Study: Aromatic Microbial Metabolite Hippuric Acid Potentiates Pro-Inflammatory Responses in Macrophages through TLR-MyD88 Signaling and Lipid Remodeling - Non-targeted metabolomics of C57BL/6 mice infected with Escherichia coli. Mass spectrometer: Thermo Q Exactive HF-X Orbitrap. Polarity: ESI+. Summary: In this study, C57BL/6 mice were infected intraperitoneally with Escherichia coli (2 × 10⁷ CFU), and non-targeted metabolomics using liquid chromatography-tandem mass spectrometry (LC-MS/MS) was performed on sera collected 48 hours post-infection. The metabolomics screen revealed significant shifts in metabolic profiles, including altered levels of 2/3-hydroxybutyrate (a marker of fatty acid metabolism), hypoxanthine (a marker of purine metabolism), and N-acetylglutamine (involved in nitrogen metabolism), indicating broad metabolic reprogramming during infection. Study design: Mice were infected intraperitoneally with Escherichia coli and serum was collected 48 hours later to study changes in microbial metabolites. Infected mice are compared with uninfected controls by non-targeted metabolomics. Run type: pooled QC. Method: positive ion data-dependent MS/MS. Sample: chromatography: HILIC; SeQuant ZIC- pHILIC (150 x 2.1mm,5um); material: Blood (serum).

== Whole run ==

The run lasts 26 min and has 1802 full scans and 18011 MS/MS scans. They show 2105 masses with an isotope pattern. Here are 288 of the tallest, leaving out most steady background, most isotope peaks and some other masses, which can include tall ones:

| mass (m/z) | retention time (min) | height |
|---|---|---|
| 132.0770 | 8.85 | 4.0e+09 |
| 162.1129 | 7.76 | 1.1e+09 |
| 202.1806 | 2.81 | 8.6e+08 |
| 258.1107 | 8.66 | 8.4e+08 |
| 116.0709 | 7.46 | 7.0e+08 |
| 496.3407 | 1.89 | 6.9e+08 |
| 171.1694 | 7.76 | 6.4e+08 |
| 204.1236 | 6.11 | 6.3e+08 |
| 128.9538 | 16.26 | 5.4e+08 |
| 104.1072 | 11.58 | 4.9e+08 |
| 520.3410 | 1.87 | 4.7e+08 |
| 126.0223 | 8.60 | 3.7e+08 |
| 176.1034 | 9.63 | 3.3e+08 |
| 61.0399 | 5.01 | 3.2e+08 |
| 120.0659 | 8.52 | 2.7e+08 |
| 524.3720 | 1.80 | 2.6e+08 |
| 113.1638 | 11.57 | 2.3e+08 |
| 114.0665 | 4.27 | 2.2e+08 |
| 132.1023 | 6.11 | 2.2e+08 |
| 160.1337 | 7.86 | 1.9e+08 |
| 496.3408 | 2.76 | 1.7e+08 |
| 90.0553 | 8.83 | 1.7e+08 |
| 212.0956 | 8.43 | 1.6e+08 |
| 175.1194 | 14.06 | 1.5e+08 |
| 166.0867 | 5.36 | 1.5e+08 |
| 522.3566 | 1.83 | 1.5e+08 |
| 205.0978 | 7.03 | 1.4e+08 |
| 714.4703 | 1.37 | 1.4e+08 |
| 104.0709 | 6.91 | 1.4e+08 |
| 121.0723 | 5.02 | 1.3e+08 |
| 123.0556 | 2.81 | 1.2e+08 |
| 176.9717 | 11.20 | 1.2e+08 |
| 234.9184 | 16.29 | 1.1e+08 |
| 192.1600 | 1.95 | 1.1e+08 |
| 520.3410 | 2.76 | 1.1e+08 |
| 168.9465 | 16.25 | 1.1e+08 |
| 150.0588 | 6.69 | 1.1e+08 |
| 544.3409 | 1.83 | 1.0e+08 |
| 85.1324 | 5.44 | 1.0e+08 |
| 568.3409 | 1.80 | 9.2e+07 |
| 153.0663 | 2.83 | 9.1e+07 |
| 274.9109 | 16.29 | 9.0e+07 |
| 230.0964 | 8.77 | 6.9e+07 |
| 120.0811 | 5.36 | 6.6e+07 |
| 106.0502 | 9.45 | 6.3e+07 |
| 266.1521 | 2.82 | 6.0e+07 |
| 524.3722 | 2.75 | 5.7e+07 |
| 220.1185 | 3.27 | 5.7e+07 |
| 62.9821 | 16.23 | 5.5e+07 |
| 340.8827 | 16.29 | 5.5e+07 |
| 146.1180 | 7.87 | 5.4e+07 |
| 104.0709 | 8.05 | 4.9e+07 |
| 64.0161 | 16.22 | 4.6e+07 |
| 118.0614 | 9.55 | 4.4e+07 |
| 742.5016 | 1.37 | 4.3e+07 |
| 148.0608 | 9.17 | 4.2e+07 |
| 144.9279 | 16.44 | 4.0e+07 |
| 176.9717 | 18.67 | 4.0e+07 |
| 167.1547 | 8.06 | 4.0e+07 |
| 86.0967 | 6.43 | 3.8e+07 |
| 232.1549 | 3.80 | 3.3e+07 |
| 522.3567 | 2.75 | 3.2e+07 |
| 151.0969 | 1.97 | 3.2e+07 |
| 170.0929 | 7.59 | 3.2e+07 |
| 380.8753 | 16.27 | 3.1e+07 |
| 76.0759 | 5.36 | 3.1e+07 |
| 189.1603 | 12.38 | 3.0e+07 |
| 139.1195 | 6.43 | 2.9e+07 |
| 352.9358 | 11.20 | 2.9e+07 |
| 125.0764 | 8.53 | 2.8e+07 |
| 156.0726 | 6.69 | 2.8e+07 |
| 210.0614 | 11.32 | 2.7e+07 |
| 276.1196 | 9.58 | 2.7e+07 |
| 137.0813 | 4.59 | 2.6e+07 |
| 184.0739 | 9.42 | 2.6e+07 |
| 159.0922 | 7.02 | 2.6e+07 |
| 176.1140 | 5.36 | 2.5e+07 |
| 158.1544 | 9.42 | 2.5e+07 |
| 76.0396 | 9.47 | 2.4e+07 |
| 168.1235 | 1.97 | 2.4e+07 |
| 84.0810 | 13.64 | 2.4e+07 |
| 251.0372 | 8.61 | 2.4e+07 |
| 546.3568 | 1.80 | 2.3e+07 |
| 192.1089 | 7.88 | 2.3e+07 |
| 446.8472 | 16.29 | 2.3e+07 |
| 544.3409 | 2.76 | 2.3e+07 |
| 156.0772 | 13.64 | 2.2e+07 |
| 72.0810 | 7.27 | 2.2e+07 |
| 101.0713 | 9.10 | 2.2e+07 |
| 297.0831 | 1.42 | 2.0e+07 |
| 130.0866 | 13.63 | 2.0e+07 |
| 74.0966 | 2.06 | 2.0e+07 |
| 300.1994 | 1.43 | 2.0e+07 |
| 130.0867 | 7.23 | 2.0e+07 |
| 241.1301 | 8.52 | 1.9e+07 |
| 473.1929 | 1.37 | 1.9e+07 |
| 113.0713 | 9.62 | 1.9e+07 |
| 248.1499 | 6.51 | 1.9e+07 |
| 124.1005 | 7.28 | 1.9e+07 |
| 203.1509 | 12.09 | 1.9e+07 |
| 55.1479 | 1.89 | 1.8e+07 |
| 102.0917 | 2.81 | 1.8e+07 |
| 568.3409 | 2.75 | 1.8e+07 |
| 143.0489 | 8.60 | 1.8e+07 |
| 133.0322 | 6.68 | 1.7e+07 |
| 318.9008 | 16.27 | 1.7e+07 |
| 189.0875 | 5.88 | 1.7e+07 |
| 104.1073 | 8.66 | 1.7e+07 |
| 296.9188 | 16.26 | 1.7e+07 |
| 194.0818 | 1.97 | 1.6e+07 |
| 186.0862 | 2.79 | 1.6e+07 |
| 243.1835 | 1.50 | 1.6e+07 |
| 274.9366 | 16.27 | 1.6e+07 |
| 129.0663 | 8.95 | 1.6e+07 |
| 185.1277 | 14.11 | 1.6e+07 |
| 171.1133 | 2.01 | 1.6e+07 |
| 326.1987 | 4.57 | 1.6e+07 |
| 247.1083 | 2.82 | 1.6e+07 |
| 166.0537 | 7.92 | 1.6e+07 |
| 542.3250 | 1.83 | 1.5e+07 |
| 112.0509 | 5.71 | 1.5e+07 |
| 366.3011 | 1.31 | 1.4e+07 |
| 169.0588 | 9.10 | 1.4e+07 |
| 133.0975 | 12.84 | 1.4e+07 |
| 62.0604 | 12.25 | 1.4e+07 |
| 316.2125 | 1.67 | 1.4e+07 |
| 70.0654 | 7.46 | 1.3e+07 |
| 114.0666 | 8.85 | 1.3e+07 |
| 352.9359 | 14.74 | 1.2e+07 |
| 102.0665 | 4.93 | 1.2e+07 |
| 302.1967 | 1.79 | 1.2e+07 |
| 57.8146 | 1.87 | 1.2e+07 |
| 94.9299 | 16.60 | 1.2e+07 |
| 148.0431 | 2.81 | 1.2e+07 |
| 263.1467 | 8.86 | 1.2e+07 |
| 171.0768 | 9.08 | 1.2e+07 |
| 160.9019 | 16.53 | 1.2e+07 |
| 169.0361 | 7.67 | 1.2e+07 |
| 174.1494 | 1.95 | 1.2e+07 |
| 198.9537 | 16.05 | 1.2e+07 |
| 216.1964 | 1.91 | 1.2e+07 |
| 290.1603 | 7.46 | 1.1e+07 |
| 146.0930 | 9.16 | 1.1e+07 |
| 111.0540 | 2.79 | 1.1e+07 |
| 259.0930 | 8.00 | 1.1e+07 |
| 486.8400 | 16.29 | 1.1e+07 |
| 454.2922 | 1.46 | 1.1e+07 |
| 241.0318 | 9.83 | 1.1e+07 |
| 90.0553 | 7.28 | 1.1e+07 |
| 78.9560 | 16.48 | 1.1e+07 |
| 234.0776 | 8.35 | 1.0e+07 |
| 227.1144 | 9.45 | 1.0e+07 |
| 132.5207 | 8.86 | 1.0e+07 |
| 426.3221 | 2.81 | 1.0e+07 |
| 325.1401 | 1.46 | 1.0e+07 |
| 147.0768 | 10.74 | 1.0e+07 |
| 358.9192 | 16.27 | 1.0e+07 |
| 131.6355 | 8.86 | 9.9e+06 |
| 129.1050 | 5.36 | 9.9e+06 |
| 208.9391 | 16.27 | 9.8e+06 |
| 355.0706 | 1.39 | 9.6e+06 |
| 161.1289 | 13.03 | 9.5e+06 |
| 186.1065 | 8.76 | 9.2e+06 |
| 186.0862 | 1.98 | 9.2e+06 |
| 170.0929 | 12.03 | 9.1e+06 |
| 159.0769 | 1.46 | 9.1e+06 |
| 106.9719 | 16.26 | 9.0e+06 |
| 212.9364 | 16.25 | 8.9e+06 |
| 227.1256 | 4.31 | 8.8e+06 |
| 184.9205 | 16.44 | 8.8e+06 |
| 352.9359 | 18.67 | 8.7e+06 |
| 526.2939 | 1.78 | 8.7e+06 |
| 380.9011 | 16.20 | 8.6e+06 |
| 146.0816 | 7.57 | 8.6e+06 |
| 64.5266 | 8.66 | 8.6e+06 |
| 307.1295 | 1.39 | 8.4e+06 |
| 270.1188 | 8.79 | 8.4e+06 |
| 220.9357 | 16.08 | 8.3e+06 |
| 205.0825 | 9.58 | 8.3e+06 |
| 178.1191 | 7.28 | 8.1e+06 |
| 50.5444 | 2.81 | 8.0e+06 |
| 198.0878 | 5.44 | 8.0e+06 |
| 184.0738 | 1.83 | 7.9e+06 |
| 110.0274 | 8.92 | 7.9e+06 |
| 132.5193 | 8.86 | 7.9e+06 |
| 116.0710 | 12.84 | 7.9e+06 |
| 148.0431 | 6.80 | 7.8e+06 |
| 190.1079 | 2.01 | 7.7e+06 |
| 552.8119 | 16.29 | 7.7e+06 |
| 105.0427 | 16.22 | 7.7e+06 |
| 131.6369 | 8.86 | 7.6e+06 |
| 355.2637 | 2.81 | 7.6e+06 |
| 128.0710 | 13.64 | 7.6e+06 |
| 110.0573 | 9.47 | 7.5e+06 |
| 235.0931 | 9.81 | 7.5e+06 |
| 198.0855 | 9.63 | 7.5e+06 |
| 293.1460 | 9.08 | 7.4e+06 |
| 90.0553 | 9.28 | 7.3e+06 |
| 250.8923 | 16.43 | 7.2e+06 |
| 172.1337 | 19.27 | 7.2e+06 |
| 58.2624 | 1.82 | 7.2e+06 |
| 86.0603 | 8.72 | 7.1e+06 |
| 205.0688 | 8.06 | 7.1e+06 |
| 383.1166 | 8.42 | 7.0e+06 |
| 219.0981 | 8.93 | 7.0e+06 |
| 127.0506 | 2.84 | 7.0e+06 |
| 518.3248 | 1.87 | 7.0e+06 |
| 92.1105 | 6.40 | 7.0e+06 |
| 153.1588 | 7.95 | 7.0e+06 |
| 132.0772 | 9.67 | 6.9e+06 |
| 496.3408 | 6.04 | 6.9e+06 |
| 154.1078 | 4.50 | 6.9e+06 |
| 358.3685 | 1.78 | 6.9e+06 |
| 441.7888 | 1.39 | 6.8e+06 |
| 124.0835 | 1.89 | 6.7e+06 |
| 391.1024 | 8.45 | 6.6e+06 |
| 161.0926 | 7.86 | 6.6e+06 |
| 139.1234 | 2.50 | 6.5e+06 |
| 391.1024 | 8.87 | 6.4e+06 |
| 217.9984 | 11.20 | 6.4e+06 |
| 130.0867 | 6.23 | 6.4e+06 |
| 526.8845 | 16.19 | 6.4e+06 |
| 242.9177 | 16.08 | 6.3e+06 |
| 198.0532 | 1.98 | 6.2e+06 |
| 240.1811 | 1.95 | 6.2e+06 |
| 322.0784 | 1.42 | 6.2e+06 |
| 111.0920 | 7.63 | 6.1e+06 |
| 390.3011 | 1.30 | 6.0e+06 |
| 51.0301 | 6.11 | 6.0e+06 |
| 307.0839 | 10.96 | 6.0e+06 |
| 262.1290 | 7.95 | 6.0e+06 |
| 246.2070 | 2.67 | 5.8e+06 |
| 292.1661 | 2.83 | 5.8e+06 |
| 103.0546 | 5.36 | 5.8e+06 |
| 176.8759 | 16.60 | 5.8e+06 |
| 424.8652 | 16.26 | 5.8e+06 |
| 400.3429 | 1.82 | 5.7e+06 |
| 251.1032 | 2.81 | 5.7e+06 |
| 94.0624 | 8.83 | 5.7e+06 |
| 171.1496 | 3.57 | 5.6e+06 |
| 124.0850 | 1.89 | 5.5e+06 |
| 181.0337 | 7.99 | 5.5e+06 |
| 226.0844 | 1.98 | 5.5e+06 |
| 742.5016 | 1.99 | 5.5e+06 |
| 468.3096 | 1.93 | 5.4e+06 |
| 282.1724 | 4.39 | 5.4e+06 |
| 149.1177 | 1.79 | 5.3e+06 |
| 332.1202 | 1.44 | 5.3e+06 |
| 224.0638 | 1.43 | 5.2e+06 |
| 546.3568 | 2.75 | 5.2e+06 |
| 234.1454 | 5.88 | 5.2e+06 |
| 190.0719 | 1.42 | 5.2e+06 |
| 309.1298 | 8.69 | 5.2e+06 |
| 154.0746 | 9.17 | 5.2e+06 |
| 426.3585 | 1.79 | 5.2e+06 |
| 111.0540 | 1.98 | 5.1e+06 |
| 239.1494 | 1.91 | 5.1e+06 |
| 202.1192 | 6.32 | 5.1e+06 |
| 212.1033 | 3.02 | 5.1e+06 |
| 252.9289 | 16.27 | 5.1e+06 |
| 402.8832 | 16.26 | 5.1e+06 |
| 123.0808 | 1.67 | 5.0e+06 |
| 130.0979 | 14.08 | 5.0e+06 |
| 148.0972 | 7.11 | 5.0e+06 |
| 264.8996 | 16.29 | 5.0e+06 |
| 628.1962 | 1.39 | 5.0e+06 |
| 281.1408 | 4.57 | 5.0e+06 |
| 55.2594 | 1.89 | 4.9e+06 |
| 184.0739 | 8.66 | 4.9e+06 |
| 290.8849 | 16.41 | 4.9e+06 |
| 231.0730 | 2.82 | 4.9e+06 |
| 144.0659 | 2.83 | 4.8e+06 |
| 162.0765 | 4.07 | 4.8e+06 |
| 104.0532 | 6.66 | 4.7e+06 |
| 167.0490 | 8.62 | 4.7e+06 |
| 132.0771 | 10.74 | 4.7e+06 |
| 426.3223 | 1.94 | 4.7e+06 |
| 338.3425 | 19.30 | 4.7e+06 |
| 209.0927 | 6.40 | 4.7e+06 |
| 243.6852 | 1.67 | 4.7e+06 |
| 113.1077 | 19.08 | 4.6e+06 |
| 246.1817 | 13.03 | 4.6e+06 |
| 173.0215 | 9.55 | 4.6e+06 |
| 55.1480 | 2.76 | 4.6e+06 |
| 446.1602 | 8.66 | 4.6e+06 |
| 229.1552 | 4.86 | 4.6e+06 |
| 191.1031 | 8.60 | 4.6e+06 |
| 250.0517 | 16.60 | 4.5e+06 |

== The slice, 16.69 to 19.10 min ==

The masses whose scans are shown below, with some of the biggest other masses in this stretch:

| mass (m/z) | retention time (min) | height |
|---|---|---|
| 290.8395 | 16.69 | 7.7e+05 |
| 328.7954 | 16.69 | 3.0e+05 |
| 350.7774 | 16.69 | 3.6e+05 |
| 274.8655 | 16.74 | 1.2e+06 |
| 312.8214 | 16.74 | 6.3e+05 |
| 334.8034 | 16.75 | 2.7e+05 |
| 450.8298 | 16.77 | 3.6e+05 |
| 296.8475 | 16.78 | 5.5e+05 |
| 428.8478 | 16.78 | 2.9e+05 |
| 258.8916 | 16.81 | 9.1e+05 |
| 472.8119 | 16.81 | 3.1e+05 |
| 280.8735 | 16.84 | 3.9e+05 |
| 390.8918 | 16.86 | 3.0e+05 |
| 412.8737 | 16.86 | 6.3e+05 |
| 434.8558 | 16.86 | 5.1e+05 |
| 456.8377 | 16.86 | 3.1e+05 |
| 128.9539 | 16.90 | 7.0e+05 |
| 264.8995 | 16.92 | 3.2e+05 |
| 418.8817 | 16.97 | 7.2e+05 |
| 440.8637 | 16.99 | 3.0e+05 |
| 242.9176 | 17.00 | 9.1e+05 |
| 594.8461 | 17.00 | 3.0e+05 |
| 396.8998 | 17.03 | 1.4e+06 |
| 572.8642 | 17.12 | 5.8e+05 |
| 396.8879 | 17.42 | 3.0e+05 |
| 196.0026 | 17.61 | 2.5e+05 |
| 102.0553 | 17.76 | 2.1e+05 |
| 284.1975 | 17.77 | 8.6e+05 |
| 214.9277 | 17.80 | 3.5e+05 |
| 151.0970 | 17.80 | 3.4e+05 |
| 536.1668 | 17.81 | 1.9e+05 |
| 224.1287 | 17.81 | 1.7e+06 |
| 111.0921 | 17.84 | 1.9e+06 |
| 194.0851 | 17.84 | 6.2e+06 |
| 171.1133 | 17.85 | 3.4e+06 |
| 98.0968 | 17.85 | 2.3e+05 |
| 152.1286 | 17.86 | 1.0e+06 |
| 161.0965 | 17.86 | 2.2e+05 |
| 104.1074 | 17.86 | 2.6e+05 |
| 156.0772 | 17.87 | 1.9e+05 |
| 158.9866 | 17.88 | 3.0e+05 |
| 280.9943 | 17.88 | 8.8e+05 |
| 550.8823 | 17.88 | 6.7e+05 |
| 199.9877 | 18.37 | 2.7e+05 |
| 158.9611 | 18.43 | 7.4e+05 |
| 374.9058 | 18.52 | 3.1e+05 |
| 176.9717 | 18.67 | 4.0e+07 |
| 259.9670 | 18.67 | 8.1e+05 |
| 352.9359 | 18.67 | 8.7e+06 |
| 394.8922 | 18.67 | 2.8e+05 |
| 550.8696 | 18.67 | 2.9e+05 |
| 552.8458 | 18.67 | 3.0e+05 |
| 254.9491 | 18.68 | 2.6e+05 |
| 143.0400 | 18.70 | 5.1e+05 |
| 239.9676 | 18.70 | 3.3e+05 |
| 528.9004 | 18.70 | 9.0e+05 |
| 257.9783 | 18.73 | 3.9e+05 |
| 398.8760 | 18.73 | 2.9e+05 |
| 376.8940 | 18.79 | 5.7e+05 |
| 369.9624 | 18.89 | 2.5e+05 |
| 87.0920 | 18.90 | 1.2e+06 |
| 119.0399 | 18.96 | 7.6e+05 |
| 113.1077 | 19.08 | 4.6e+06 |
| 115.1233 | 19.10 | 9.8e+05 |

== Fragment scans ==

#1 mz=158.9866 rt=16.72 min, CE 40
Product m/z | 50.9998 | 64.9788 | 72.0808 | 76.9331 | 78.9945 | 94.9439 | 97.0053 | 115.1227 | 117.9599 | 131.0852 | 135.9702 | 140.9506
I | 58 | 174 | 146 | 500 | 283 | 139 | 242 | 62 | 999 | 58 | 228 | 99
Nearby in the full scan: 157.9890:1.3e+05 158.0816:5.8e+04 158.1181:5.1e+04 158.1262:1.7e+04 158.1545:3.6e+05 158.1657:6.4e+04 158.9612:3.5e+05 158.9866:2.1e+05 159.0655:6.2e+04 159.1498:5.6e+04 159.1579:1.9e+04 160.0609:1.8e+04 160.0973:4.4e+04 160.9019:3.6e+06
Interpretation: Reads as inorganic or metal-containing ion. Estimated probability 0.80. The spectrum may be mixed.

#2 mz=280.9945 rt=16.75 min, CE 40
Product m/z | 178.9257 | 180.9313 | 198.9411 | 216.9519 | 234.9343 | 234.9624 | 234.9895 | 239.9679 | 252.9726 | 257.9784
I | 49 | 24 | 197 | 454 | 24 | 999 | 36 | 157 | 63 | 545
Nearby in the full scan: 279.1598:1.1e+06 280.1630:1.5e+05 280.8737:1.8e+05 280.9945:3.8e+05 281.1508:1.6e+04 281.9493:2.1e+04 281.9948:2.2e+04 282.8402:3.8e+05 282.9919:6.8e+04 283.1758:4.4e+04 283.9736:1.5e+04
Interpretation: Reads as inorganic or metal-containing ion. Estimated probability 0.80.

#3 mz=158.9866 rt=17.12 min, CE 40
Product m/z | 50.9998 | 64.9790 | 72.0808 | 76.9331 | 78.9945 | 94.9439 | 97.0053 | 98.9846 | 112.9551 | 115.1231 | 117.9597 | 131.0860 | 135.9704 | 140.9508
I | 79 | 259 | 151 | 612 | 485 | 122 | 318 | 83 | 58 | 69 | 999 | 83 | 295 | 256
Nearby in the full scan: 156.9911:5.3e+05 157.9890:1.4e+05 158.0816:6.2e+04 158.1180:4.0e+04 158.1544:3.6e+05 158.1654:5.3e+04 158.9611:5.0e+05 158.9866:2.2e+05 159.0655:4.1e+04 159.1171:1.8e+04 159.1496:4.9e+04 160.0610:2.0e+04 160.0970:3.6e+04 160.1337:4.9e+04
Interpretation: Reads as inorganic or metal-containing ion. Estimated probability 0.80. The spectrum may be mixed.

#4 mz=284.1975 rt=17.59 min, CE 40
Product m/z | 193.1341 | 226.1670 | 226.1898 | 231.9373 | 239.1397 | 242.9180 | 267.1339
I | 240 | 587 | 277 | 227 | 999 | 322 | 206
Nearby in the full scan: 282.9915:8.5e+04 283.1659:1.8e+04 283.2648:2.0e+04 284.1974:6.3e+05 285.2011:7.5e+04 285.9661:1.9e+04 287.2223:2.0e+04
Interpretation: Losses from the precursor: C2H7N to 239.1397, C3H9NO2 to 193.1341.

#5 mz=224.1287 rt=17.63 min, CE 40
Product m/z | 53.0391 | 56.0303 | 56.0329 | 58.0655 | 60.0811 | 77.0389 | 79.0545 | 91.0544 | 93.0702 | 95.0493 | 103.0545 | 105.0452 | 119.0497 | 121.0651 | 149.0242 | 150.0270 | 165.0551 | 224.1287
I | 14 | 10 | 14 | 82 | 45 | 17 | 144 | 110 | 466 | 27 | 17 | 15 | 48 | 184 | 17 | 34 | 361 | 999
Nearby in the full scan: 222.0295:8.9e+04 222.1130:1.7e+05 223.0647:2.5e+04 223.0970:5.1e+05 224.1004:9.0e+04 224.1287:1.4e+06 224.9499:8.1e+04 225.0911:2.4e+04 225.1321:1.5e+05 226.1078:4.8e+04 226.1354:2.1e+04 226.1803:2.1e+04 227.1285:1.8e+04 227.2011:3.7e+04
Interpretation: Composition C12H18NO3+; not identified further. Estimated probability 1.00.
Peak assignments:
  58.0655: C3H8N+
  60.0811: C3H10N+
  79.0545: C6H7+
  91.0544: C7H7+
  93.0702: C7H9+
  95.0493: C6H7O+
  119.0497: C8H7O+
  121.0651: C8H9O+
  165.0551: C9H9O3+ (loss of C3H9N)
  224.1287: C12H18NO3+ precursor
Structure candidates for C12H18NO3 [M]+, most likely first:
  tyrosine betaine, C[N+](C)(C)C(Cc1ccc(O)cc1)C(=O)O 0.10
  C[N+](C)(C)CC(OC(=O)O)c1ccccc1 (in silico) 0.05
  something else 0.85

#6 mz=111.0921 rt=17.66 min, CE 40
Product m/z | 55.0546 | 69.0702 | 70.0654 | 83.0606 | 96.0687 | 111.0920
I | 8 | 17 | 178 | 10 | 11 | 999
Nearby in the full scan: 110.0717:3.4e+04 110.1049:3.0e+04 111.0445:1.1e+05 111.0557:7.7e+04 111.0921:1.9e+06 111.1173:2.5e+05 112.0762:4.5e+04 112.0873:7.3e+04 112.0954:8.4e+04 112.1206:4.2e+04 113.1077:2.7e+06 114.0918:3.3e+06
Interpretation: Composition C6H11N2+; not identified further. Estimated probability 0.99.
Peak assignments:
  55.0546: C4H7+ (loss of C2H4N2)
  69.0702: C5H9+ (loss of CH2N2)
  70.0654: C4H8N+ (loss of C2H3N)
  83.0606: C4H7N2+ (loss of C2H4)
  111.0920: C6H11N2+ precursor

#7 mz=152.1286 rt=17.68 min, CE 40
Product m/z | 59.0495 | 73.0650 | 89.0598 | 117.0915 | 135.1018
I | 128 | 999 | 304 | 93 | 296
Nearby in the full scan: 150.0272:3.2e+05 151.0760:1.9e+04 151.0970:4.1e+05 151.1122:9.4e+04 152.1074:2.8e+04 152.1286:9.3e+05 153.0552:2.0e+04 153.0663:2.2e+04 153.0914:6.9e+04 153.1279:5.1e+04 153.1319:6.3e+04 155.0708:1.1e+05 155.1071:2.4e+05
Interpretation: C6H18NO3+; most likely C6H14O3 as [M+NH4]+. No structure assigned. Estimated probability 0.97. Likely class: Organooxygen compounds.
Peak assignments:
  59.0495: C3H7O+
  73.0650: C4H9O+
  89.0598: C4H9O2+
  117.0915: C6H13O2+ (loss of H2O + NH3)
  135.1018: C6H15O3+ (loss of NH3)
Structure candidates for C6H14O3 [M+NH4]+, most likely first:
  2-(2-Ethoxyethoxy)ethanol, CCOCCOCCO 0.60
  something else 0.40

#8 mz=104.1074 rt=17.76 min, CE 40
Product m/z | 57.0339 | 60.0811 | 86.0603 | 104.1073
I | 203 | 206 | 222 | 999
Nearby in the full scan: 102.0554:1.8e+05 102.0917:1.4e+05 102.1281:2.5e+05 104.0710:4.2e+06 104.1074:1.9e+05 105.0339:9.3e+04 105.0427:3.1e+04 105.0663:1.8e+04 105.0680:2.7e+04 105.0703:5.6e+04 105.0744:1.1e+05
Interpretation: Composition C5H14NO+; not identified further. Estimated probability 0.92. The spectrum may be mixed.
Peak assignments:
  57.0339: C3H5O+
  60.0811: C3H10N+ (loss of C2H4O)
  104.1073: C5H14NO+ precursor

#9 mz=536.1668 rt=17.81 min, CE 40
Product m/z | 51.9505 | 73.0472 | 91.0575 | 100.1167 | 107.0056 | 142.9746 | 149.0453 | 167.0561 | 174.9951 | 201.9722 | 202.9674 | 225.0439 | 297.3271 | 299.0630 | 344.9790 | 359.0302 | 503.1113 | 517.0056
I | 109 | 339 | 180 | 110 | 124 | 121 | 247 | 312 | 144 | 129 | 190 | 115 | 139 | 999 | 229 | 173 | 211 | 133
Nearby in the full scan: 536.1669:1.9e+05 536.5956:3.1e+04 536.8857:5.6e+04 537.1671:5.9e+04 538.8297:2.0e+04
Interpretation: Reads as siloxane background ion. This scan alone may not settle the call. Estimated probability 0.93.

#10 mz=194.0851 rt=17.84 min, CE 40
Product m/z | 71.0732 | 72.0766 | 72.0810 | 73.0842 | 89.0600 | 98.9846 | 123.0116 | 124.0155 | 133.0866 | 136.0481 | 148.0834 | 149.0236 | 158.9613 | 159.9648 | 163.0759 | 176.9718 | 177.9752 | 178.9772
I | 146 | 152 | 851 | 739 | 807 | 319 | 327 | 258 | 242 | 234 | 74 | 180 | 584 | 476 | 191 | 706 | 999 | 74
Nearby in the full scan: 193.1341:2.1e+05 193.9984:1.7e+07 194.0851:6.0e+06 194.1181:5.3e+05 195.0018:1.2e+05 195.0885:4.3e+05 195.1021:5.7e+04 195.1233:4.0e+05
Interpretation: Composition C7H16NO3S+; not identified further. Another ion of the same compound would help confirm this. Some main peaks are unassigned, so the spectrum may be mixed. The spectrum may be mixed.

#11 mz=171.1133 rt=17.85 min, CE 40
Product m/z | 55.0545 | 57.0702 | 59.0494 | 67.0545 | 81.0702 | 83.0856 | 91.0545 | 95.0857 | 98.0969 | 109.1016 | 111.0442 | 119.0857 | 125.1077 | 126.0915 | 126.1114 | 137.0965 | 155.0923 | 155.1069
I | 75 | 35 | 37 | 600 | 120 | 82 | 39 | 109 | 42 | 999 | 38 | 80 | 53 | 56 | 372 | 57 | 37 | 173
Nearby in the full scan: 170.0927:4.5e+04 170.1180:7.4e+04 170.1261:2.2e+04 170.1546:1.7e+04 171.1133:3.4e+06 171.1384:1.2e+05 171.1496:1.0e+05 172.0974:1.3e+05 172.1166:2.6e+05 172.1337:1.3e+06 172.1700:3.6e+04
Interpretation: Composition C8H15N2O2+; not identified further.

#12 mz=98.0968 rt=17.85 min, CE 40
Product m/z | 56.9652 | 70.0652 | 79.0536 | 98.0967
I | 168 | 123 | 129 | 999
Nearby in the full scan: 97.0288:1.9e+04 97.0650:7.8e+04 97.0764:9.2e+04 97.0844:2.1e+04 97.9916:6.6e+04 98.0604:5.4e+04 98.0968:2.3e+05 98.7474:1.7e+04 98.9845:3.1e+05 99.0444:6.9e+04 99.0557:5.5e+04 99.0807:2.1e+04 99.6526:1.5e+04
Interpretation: Best ion formula, uncertain: C6H12N+.

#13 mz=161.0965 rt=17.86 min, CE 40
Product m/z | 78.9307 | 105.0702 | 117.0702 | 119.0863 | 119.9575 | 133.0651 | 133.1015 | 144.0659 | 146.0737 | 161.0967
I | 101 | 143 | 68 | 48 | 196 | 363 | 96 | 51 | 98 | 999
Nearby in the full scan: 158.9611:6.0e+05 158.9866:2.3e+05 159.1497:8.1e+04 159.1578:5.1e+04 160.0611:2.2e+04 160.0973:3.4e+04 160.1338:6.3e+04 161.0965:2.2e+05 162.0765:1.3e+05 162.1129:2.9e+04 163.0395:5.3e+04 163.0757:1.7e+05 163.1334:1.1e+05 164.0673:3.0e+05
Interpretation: Composition C11H13O+; not identified further. Possibly formed in the source. Estimated probability 0.99.
Peak assignments:
  105.0702: C8H9+ (loss of C3H4O)
  117.0702: C9H9+ (loss of C2H4O)
  119.0863: C9H11+ (loss of C2H2O)
  133.0651: C9H9O+ (loss of C2H4)
  133.1015: C10H13+ (loss of CO)
  146.0737: C10H10O+•
  161.0967: C11H13O+ precursor

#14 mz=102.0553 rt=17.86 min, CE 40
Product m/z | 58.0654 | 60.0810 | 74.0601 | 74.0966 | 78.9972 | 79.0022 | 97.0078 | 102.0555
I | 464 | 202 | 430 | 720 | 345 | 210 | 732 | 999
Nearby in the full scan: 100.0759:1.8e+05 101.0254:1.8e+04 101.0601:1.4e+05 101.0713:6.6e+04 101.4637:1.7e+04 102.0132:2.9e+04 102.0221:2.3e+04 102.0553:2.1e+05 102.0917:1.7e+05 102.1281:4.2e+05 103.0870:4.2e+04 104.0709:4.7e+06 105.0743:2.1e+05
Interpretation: C4H8NO2+; most likely C4H7NO2 as [M+H]+. No structure assigned. The spectrum may be mixed.

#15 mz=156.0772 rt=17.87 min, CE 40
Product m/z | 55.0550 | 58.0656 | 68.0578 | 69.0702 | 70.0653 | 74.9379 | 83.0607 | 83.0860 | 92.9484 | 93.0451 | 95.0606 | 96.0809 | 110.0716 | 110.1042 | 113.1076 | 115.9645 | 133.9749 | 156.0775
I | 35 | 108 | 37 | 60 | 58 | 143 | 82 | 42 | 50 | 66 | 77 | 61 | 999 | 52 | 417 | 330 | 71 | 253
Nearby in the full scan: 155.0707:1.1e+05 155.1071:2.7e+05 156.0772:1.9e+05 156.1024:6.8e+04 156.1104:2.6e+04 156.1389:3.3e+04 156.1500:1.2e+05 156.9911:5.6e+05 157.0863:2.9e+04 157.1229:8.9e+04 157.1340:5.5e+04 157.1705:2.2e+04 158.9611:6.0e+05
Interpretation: Tentatively histidine, NC(Cc1c[nH]cn1)C(=O)O (C6H9N3O2, [M+H]+). The call may need more than this one scan. Estimated probability 0.60. The spectrum may be mixed.
Peak assignments:
  58.0656: C3H8N+ (loss of C3H2N2O2)
  69.0702: C5H9+ (loss of CHN3O2)
  70.0653: C4H8N+ (loss of C2H2N2O2)
  83.0607: C4H7N2+ (loss of C2H3NO2)
  93.0451: C5H5N2+ (loss of CH5NO2)
  95.0606: C5H7N2+ (loss of CH3NO2)
  110.0716: C5H8N3+ (loss of CH2O2)
  156.0775: C6H10N3O2+ precursor
Structure candidates for C6H9N3O2 [M+H]+, most likely first:
  histidine, NC(Cc1c[nH]cn1)C(=O)O 0.60
  something else 0.40

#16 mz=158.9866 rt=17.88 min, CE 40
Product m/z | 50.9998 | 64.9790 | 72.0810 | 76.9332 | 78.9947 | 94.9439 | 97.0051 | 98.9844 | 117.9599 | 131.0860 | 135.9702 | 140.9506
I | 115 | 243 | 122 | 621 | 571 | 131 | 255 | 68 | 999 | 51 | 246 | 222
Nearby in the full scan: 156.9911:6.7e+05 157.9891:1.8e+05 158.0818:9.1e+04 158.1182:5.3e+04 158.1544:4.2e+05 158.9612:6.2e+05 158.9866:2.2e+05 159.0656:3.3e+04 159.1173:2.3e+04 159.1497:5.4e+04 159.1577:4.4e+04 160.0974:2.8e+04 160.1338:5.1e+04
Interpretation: Reads as inorganic or metal-containing ion. Estimated probability 0.80. The spectrum may be mixed.

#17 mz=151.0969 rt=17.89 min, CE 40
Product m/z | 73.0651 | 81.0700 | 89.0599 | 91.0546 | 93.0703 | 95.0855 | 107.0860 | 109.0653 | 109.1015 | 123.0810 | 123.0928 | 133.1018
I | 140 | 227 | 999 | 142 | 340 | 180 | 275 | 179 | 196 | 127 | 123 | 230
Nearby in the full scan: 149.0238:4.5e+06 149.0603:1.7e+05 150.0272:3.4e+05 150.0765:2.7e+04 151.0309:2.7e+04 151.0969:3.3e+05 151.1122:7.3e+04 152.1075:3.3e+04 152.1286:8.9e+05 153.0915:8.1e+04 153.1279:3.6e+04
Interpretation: [M+H]+ of C6H14O4; a weak lead is Triethylene glycol, OCCOCCOCCO or something close to it.

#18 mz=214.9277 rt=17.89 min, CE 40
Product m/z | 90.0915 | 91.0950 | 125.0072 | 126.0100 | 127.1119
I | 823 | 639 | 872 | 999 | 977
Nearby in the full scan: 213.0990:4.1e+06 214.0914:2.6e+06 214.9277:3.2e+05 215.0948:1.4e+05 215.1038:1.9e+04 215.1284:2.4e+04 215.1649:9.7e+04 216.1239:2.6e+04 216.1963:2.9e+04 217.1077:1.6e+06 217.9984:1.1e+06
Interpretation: Composition CH6KO6P2+; not identified further. Another ion of the same compound would help confirm this.

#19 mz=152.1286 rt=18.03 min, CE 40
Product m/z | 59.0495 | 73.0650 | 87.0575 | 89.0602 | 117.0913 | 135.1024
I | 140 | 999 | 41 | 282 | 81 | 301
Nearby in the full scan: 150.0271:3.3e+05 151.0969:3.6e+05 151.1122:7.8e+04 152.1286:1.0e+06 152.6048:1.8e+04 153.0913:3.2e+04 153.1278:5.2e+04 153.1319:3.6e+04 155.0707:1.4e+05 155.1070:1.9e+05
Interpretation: C6H18NO3+; most likely C6H14O3 as [M+NH4]+. No structure assigned. Estimated probability 0.97. Likely class: Organooxygen compounds.
Peak assignments:
  59.0495: C3H7O+
  73.0650: C4H9O+
  89.0602: C4H9O2+
  117.0913: C6H13O2+ (loss of H2O + NH3)
  135.1024: C6H15O3+ (loss of NH3)
Structure candidates for C6H14O3 [M+NH4]+, most likely first:
  2-(2-Ethoxyethoxy)ethanol, CCOCCOCCO 0.60
  something else 0.40

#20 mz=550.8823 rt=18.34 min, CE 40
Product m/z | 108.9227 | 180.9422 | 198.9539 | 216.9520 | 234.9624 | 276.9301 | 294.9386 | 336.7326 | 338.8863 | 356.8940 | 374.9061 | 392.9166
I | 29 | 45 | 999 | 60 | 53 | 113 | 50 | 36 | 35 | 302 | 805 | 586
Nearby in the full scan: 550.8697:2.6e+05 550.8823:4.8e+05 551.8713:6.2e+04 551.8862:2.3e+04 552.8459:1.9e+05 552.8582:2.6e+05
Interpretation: Reads as inorganic or metal-containing ion. Estimated probability 0.80.

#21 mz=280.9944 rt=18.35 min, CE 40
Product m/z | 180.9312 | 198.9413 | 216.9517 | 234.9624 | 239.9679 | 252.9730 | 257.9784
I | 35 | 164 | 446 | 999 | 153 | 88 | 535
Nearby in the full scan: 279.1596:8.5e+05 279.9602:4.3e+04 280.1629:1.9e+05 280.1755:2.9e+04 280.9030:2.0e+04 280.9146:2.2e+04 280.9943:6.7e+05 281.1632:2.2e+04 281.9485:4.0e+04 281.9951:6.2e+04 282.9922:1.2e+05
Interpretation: Reads as inorganic or metal-containing ion. Estimated probability 0.80.

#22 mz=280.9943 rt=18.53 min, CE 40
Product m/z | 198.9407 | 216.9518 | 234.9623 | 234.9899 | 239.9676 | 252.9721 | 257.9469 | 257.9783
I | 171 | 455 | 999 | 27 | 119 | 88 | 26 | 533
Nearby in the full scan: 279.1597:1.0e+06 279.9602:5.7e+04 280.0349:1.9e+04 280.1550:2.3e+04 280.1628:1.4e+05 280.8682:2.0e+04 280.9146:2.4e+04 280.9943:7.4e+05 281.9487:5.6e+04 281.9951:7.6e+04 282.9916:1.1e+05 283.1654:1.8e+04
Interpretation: Reads as inorganic or metal-containing ion. Estimated probability 0.80.

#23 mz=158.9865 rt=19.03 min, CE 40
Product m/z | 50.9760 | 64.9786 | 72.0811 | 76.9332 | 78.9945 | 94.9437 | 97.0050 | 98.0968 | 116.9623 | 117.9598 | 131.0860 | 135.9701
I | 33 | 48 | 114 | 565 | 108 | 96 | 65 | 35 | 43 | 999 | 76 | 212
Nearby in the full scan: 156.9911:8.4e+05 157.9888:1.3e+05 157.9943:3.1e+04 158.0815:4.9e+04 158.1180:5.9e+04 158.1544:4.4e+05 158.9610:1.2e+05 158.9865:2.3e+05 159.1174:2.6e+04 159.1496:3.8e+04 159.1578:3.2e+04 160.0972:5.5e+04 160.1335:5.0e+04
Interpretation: Reads as inorganic or metal-containing ion. Estimated probability 0.80. The spectrum may be mixed.

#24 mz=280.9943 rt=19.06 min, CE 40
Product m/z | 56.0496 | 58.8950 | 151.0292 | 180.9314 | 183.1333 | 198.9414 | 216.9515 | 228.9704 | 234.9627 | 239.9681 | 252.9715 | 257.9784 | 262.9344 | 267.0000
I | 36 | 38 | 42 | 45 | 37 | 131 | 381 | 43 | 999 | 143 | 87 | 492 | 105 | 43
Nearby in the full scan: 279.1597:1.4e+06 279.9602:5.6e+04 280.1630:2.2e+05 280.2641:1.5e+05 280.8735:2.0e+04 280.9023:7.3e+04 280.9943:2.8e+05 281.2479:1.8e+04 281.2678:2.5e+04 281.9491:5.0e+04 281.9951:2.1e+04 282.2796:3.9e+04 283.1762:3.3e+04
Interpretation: Reads as inorganic or metal-containing ion. Estimated probability 0.80.

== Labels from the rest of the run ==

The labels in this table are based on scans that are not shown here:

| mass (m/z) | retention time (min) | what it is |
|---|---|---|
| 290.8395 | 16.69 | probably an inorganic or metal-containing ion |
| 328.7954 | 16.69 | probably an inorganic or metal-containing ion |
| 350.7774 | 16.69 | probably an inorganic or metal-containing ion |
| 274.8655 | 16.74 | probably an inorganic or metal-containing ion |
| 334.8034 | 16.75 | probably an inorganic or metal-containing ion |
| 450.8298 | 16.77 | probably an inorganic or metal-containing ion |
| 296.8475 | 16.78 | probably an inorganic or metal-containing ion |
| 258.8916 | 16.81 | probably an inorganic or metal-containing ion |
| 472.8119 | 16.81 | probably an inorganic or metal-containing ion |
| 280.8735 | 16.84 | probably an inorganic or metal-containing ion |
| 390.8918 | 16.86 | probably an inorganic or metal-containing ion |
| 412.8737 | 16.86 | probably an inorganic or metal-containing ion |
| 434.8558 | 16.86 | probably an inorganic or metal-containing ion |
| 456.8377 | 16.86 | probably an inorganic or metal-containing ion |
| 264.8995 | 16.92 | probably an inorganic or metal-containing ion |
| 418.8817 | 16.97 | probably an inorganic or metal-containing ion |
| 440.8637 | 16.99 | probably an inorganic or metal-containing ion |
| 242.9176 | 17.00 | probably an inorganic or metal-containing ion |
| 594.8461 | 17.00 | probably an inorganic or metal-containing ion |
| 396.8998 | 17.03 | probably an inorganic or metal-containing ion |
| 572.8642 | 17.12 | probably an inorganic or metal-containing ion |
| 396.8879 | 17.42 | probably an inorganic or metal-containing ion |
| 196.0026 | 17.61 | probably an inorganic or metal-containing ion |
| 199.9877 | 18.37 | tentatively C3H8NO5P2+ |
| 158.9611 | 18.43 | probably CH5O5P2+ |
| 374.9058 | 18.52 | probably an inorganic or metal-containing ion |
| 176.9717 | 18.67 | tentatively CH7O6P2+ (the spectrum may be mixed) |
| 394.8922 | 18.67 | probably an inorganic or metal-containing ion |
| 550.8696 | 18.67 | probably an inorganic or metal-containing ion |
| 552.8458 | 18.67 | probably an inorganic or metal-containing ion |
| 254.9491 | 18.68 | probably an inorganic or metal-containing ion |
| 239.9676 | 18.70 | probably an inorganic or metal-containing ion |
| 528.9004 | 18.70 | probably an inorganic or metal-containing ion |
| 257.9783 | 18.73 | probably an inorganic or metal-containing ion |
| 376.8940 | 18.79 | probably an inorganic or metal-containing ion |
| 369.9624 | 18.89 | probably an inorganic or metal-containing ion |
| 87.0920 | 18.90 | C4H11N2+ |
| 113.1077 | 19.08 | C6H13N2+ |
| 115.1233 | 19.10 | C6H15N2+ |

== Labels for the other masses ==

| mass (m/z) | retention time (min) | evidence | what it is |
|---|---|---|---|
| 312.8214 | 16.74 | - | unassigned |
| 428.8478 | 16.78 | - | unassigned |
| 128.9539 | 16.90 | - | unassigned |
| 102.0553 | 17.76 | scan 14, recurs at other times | probably C4H7NO2 [M+H]+ (the spectrum may be mixed) (perhaps background, or a peak's tail) |
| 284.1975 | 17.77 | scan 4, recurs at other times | unassigned (perhaps background, or a peak's tail) |
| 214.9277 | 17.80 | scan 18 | probably CH6KO6P2+ |
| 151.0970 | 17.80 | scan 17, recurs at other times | tentatively Triethylene glycol or an isomer, C6H14O4 [M+H]+, usually a lab contaminant (perhaps background, or a peak's tail) |
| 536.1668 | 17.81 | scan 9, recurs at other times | probably a siloxane background ion (perhaps background, or a peak's tail) |
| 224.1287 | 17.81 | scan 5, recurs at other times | C12H18NO3+ (perhaps background, or a peak's tail) |
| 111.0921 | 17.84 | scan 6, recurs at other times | C6H11N2+ (perhaps background, or a peak's tail) |
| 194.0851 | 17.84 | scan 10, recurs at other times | probably C7H16NO3S+ (the spectrum may be mixed) (perhaps background, or a peak's tail) |
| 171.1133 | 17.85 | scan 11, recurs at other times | probably C8H15N2O2+ (perhaps background, or a peak's tail) |
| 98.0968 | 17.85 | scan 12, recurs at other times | tentatively C6H12N+ (perhaps background, or a peak's tail) |
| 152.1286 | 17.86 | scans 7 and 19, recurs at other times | probably C6H14O3 [M+NH4]+ (perhaps background, or a peak's tail) |
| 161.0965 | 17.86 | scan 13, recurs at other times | C11H13O+ (perhaps background, or a peak's tail) |
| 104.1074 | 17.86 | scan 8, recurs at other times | C5H14NO+ (the spectrum may be mixed) (perhaps background, or a peak's tail) |
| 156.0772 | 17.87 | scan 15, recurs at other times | tentatively histidine, C6H9N3O2 [M+H]+ (the spectrum may be mixed) (perhaps background, or a peak's tail) |
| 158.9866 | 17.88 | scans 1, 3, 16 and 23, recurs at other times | probably an inorganic or metal-containing ion (perhaps background, or a peak's tail) |
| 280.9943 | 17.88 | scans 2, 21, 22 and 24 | probably an inorganic or metal-containing ion |
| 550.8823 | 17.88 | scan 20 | probably an inorganic or metal-containing ion |
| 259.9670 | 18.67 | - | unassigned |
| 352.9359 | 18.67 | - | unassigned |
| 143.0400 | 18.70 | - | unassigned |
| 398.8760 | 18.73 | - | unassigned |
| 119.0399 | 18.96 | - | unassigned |